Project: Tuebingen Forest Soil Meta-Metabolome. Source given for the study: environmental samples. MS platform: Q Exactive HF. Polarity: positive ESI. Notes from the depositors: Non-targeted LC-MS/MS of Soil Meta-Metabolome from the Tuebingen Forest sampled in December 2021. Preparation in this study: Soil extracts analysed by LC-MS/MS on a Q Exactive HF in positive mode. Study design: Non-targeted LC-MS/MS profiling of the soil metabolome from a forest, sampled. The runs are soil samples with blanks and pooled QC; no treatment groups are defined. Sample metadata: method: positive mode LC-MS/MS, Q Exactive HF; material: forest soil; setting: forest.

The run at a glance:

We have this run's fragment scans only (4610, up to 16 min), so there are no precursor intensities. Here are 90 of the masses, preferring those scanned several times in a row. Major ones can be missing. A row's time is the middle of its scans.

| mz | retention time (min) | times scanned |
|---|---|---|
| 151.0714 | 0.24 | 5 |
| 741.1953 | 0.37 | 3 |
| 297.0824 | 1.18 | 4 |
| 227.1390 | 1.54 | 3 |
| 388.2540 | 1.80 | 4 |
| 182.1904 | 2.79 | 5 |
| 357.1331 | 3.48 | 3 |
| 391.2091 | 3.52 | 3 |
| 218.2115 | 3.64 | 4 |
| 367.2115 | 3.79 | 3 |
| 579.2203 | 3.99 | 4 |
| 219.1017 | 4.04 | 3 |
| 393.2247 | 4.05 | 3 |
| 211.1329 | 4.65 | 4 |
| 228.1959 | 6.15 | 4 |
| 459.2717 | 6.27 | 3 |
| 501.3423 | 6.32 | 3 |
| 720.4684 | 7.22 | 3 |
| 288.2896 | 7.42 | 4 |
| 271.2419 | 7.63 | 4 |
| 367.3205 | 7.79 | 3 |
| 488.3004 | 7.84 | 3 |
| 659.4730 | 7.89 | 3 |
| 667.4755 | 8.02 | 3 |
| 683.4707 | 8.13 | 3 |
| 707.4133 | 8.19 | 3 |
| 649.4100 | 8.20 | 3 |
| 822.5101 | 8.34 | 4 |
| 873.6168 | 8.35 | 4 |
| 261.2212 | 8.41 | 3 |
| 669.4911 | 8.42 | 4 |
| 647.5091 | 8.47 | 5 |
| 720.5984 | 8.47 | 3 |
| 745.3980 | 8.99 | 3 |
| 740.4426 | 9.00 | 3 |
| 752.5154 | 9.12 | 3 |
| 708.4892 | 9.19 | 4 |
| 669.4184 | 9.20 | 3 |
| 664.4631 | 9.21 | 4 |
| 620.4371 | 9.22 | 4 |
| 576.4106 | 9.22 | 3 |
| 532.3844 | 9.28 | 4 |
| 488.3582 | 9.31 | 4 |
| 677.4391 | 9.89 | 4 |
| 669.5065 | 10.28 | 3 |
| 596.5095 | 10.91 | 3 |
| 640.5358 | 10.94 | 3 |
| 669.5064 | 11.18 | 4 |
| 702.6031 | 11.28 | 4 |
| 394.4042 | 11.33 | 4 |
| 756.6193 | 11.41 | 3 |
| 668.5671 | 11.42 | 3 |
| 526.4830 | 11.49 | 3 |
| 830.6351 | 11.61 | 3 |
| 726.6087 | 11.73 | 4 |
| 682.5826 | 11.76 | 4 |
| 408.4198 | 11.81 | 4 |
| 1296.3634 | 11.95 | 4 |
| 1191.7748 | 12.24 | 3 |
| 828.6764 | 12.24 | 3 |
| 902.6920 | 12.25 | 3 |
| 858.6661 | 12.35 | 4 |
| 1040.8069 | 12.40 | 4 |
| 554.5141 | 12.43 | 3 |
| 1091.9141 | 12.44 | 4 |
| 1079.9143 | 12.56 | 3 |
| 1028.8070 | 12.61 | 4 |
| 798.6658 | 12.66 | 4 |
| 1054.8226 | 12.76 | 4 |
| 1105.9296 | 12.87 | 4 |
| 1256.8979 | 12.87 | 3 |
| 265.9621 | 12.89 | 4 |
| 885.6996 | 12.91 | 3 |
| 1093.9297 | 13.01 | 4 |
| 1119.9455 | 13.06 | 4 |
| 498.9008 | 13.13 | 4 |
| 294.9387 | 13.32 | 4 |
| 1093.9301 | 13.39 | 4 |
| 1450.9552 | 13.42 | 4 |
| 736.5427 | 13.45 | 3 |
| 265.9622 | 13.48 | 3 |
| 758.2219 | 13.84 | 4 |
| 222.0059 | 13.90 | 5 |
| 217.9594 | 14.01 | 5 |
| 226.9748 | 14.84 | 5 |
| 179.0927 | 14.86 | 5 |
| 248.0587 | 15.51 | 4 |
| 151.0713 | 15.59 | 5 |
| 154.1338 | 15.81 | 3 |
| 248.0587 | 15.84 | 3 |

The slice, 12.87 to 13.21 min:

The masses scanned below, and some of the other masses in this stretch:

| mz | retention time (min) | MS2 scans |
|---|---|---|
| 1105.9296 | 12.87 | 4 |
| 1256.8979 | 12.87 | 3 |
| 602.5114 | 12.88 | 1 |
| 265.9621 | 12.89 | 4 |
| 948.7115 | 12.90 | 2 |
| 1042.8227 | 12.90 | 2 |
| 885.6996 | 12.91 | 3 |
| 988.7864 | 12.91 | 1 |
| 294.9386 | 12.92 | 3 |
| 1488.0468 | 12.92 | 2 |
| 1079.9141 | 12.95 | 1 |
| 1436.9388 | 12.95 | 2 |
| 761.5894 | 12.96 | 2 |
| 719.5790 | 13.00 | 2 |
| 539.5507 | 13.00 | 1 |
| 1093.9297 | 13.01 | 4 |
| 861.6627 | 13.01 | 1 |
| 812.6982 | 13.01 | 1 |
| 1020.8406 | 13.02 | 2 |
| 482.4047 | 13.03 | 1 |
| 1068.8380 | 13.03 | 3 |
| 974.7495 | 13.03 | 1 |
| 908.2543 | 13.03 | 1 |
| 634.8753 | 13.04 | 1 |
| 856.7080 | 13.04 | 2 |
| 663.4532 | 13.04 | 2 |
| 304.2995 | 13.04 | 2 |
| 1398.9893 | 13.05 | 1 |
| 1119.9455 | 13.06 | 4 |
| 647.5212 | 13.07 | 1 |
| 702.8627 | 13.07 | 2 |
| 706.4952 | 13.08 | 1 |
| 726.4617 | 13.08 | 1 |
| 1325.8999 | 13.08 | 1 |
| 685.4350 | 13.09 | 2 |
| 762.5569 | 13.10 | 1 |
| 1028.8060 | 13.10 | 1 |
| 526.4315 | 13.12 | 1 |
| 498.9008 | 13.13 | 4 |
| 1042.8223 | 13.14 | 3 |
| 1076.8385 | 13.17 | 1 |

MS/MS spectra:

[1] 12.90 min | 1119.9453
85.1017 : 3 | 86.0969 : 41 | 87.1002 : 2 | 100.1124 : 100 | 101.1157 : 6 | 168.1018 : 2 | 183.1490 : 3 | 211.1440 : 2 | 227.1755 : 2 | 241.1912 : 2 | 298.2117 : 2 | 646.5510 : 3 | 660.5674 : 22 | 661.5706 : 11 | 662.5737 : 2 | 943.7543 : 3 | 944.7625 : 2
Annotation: Fragments with one fitting formula: 100.1124 C6H14N+, 86.0969 C5H12N+. Often a marker: 86.0969 (leucine or isoleucine immonium); isomers are possible.

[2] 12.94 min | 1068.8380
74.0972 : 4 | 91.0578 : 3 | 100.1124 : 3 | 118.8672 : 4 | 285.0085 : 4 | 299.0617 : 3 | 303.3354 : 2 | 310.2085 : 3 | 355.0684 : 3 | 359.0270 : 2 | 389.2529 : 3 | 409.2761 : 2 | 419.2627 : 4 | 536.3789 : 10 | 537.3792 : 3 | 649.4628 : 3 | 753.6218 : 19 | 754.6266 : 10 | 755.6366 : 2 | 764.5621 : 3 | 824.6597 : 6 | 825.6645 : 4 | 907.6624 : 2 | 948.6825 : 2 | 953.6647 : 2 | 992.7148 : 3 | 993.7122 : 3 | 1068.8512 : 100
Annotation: Fragments with one fitting formula: 100.1124 C6H14N+.

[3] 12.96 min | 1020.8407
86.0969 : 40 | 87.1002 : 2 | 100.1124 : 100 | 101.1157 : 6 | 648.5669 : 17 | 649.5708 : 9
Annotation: Fragments with one fitting formula: 100.1124 C6H14N+, 86.0969 C5H12N+. Often a marker: 86.0969 (leucine or isoleucine immonium); isomers are possible.

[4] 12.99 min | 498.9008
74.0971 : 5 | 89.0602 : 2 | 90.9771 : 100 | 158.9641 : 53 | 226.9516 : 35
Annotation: Reads as salt cluster ion.

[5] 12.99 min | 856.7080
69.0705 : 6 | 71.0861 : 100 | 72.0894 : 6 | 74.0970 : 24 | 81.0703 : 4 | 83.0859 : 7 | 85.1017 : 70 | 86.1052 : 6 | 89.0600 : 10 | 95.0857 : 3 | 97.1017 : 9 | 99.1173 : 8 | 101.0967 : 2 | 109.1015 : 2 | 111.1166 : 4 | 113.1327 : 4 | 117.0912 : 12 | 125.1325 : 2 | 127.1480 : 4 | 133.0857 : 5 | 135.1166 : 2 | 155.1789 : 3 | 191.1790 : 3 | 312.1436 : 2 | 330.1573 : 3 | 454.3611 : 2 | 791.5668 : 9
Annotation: Fragments with one fitting formula: 117.0912 C6H13O2+, 99.1173 C7H15+, 97.1017 C7H13+, 89.0600 C4H9O2+, 85.1017 C6H13+, 83.0859 C6H11+, 74.0970 C4H12N+.

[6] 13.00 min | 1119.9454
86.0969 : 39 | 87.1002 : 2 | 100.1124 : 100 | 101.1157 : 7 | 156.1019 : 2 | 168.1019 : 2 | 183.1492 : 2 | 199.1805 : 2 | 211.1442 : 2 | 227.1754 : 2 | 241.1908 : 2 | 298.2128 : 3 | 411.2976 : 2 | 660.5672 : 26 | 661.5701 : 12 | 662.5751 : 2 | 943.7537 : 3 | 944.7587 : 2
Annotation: Fragments with one fitting formula: 100.1124 C6H14N+, 86.0969 C5H12N+. Often a marker: 86.0969 (leucine or isoleucine immonium); isomers are possible.

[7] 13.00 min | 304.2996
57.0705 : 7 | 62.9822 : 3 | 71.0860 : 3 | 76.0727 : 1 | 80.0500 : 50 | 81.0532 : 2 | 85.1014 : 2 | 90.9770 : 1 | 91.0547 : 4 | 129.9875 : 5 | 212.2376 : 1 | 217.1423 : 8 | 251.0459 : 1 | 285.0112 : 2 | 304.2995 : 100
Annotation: [M]+ of C21H38N: Cetylpyridinium, CCCCCCCCCCCCCCCC[n+]1ccccc1, or an isomer much like it. Likely class: Pyridines and derivatives.
Peaks: 304.2995 = C21H38N+ (precursor); 91.0547 = C7H7+; 80.0500 = C5H6N+; 71.0860 = C5H11+; 57.0705 = C4H9+

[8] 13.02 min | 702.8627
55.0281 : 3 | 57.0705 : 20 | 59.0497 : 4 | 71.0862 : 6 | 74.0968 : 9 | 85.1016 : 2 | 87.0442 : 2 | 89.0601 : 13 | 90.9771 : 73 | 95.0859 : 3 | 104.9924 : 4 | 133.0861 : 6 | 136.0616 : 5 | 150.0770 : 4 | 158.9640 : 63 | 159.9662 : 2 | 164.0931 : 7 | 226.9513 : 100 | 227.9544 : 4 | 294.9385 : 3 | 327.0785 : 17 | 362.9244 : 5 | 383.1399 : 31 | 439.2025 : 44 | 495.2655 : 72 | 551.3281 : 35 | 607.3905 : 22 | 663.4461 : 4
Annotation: Fragments with one fitting formula: 164.0931 C7H10N5+, 89.0601 C4H9O2+, 74.0968 C4H12N+.

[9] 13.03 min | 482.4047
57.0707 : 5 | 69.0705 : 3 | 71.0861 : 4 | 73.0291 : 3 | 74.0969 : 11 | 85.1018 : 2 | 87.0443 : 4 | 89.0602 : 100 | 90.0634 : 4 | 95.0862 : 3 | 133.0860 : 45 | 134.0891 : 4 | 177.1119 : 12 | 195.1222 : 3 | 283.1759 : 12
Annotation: C25H56NO7+; most likely C25H52O7 as [M+NH4]+. No structure assigned. Likely class: Organooxygen compounds.
Peaks: 283.1759 = C12H27O7+; 57.0707 = C4H9+
Ranked candidates for C25H52O7 [M+NH4]+: CCCCCCCCCCCCCOCCOCCOCCOCCOCCOCCO: 28%; CCCCCCCCCCCC(C)OCCOCCOCCOCCOCCOCCO (in silico): 6%; other: 66%

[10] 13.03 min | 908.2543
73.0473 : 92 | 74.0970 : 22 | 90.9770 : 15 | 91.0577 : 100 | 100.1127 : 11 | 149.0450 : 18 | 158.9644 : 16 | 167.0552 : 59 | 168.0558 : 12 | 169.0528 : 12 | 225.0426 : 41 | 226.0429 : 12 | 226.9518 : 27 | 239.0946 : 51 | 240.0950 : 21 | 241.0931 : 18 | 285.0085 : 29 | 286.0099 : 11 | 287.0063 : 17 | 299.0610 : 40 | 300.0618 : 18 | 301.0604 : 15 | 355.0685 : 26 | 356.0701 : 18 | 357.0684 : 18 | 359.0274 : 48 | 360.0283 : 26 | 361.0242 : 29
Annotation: Fragments with one fitting formula: 149.0450 C5H9O5+, 100.1127 C6H14N+.

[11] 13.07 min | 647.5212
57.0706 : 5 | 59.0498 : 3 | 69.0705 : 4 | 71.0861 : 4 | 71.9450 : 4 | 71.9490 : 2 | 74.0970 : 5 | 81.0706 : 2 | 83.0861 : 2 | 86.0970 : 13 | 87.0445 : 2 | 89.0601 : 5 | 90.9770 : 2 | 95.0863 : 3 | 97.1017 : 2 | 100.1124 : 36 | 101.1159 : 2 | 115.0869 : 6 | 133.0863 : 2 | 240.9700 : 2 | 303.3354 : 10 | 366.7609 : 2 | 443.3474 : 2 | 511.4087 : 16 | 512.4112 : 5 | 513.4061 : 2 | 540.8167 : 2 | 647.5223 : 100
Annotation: Fragments with one fitting formula: 115.0869 C5H11N2O+, 100.1124 C6H14N+, 97.1017 C7H13+, 89.0601 C4H9O2+, 87.0445 C4H7O2+, 86.0970 C5H12N+, 71.0861 C5H11+. Often a marker: 86.0970 (leucine or isoleucine immonium); isomers are possible.

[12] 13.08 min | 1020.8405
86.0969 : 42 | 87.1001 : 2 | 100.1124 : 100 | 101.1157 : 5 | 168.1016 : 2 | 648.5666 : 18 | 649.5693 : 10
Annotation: Fragments with one fitting formula: 100.1124 C6H14N+, 86.0969 C5H12N+. Often a marker: 86.0969 (leucine or isoleucine immonium); isomers are possible.

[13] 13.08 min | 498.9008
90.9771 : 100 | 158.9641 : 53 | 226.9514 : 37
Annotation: Reads as salt cluster ion.

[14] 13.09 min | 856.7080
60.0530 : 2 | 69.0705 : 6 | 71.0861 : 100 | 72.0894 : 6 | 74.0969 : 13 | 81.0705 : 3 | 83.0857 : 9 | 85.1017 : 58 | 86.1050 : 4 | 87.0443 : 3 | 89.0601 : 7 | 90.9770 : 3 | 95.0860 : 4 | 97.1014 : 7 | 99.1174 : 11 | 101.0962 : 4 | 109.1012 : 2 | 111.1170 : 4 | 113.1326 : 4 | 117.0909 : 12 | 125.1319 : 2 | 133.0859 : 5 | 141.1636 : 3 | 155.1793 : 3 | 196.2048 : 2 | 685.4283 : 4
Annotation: Fragments with one fitting formula: 117.0909 C6H13O2+, 99.1174 C7H15+, 97.1014 C7H13+, 89.0601 C4H9O2+, 85.1017 C6H13+, 83.0857 C6H11+, 74.0969 C4H12N+.

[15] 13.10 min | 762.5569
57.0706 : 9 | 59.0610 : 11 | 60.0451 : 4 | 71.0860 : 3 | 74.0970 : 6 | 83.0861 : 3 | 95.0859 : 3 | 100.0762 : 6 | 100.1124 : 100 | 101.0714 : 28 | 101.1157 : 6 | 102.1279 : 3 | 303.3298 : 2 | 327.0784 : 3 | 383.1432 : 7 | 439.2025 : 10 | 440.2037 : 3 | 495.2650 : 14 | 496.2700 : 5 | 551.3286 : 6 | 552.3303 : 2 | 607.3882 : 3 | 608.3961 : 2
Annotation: Tentative composition C37H80NO14+. The call may need more than this one scan.
Peaks: 57.0706 = C4H9+

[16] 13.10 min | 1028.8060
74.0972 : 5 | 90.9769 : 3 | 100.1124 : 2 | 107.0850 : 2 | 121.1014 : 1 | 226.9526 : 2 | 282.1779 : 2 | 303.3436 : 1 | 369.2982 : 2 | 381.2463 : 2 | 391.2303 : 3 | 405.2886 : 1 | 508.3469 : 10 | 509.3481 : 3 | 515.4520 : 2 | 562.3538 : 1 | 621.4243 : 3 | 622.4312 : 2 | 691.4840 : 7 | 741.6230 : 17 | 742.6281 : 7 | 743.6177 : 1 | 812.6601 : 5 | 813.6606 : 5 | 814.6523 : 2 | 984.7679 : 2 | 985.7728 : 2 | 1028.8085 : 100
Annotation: Fragments with one fitting formula: 100.1124 C6H14N+.

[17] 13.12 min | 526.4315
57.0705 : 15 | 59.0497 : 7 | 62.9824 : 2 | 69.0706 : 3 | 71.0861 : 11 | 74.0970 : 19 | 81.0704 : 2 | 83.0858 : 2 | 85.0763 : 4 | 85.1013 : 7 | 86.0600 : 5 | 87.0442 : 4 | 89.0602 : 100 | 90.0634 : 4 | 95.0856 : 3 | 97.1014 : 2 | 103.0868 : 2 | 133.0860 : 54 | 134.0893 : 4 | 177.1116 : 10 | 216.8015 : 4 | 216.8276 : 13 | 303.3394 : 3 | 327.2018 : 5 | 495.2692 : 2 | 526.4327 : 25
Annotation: [M+NH4]+ of C27H56O8; a weak lead is CCCCCCCCCCCCCOCCOCCOCCOCCOCCOCCOCCO or something close to it. Likely class: Organooxygen compounds.
Peaks: 526.4327 = C27H60NO8+ (precursor); 327.2018 = C14H31O8+; 85.1013 = C6H13+; 71.0861 = C5H11+; 59.0497 = C3H7O+; 57.0705 = C4H9+
Ranked candidates for C27H56O8 [M+NH4]+: CCCCCCCCCCCCCOCCOCCOCCOCCOCCOCCOCCO: 39%; CC(C)CCCCCCCCCCOCCOCCOCCOCCOCCOCCOCCO: 4%; other: 57%

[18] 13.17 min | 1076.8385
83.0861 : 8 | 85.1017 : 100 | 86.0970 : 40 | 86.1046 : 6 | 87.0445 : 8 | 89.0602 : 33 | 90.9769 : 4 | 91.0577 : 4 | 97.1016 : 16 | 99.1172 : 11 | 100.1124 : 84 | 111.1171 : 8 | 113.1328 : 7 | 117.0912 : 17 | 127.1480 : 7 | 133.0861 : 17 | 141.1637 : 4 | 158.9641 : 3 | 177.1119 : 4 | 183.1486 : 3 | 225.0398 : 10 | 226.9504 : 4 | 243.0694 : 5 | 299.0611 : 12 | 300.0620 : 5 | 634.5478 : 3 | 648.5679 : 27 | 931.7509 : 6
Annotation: Fragments with one fitting formula: 127.1480 C9H19+, 117.0912 C6H13O2+, 113.1328 C8H17+, 111.1171 C8H15+, 100.1124 C6H14N+, 99.1172 C7H15+, 97.1016 C7H13+, 89.0602 C4H9O2+, 87.0445 C4H7O2+, 86.0970 C5H12N+, 85.1017 C6H13+. Often a marker: 89.0602 (polyethylene glycol unit), 86.0970 (leucine or isoleucine immonium); isomers are possible.

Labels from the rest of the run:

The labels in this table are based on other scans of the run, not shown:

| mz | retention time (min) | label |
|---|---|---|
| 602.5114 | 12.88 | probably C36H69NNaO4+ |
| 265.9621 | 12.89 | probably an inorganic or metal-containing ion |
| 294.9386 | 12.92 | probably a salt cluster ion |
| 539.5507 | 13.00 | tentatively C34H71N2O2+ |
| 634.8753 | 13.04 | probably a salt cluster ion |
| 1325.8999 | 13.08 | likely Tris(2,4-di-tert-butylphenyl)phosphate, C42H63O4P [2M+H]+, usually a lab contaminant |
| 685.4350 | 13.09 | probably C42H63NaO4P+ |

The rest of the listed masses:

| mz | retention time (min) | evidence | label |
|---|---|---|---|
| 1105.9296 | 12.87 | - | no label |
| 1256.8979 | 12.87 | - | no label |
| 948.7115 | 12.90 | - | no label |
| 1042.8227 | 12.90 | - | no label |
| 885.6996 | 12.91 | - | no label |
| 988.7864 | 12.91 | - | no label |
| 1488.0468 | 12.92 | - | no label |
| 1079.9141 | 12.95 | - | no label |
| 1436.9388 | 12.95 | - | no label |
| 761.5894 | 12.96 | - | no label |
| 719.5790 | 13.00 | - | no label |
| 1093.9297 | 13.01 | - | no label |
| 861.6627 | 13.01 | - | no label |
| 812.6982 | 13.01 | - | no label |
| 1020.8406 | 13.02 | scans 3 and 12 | no label |
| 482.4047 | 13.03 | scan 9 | probably C25H52O7 [M+NH4]+ |
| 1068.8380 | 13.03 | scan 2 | no label |
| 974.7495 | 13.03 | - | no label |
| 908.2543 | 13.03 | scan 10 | no label |
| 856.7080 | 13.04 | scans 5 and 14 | no label |
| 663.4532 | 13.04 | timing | probably [M+H]+ of the molecule that gives 1325.8999 (likely Tris(2,4-di-tert-butylphenyl)phosphate), usually a lab contaminant |
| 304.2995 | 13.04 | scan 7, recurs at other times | Cetylpyridinium or an isomer, C21H38N [M]+, usually a lab contaminant (perhaps background, or a peak's tail) |
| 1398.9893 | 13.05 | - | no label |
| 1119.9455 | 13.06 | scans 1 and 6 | no label |
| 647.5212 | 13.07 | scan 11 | no label |
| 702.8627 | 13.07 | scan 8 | no label |
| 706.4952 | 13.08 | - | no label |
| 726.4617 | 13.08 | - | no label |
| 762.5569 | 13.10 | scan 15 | tentatively C37H80NO14+ |
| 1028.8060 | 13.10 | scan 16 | no label |
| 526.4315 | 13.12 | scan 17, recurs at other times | tentatively CCCCCCCCCCCCCOCCOCCOCCOCCOCCOCCOCCO or an isomer, C27H56O8 [M+NH4]+, usually a lab contaminant (perhaps background, or a peak's tail) |
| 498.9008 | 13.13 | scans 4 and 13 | probably a salt cluster ion |
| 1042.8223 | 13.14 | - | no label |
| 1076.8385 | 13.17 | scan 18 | no label |

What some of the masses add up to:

- At 13.08 min, 2 masses probably come from one molecule, likely Tris(2,4-di-tert-butylphenyl)phosphate (C42H63O4P), usually a lab contaminant: 1325.8999 [2M+H]+ and 663.4532 [M+H]+.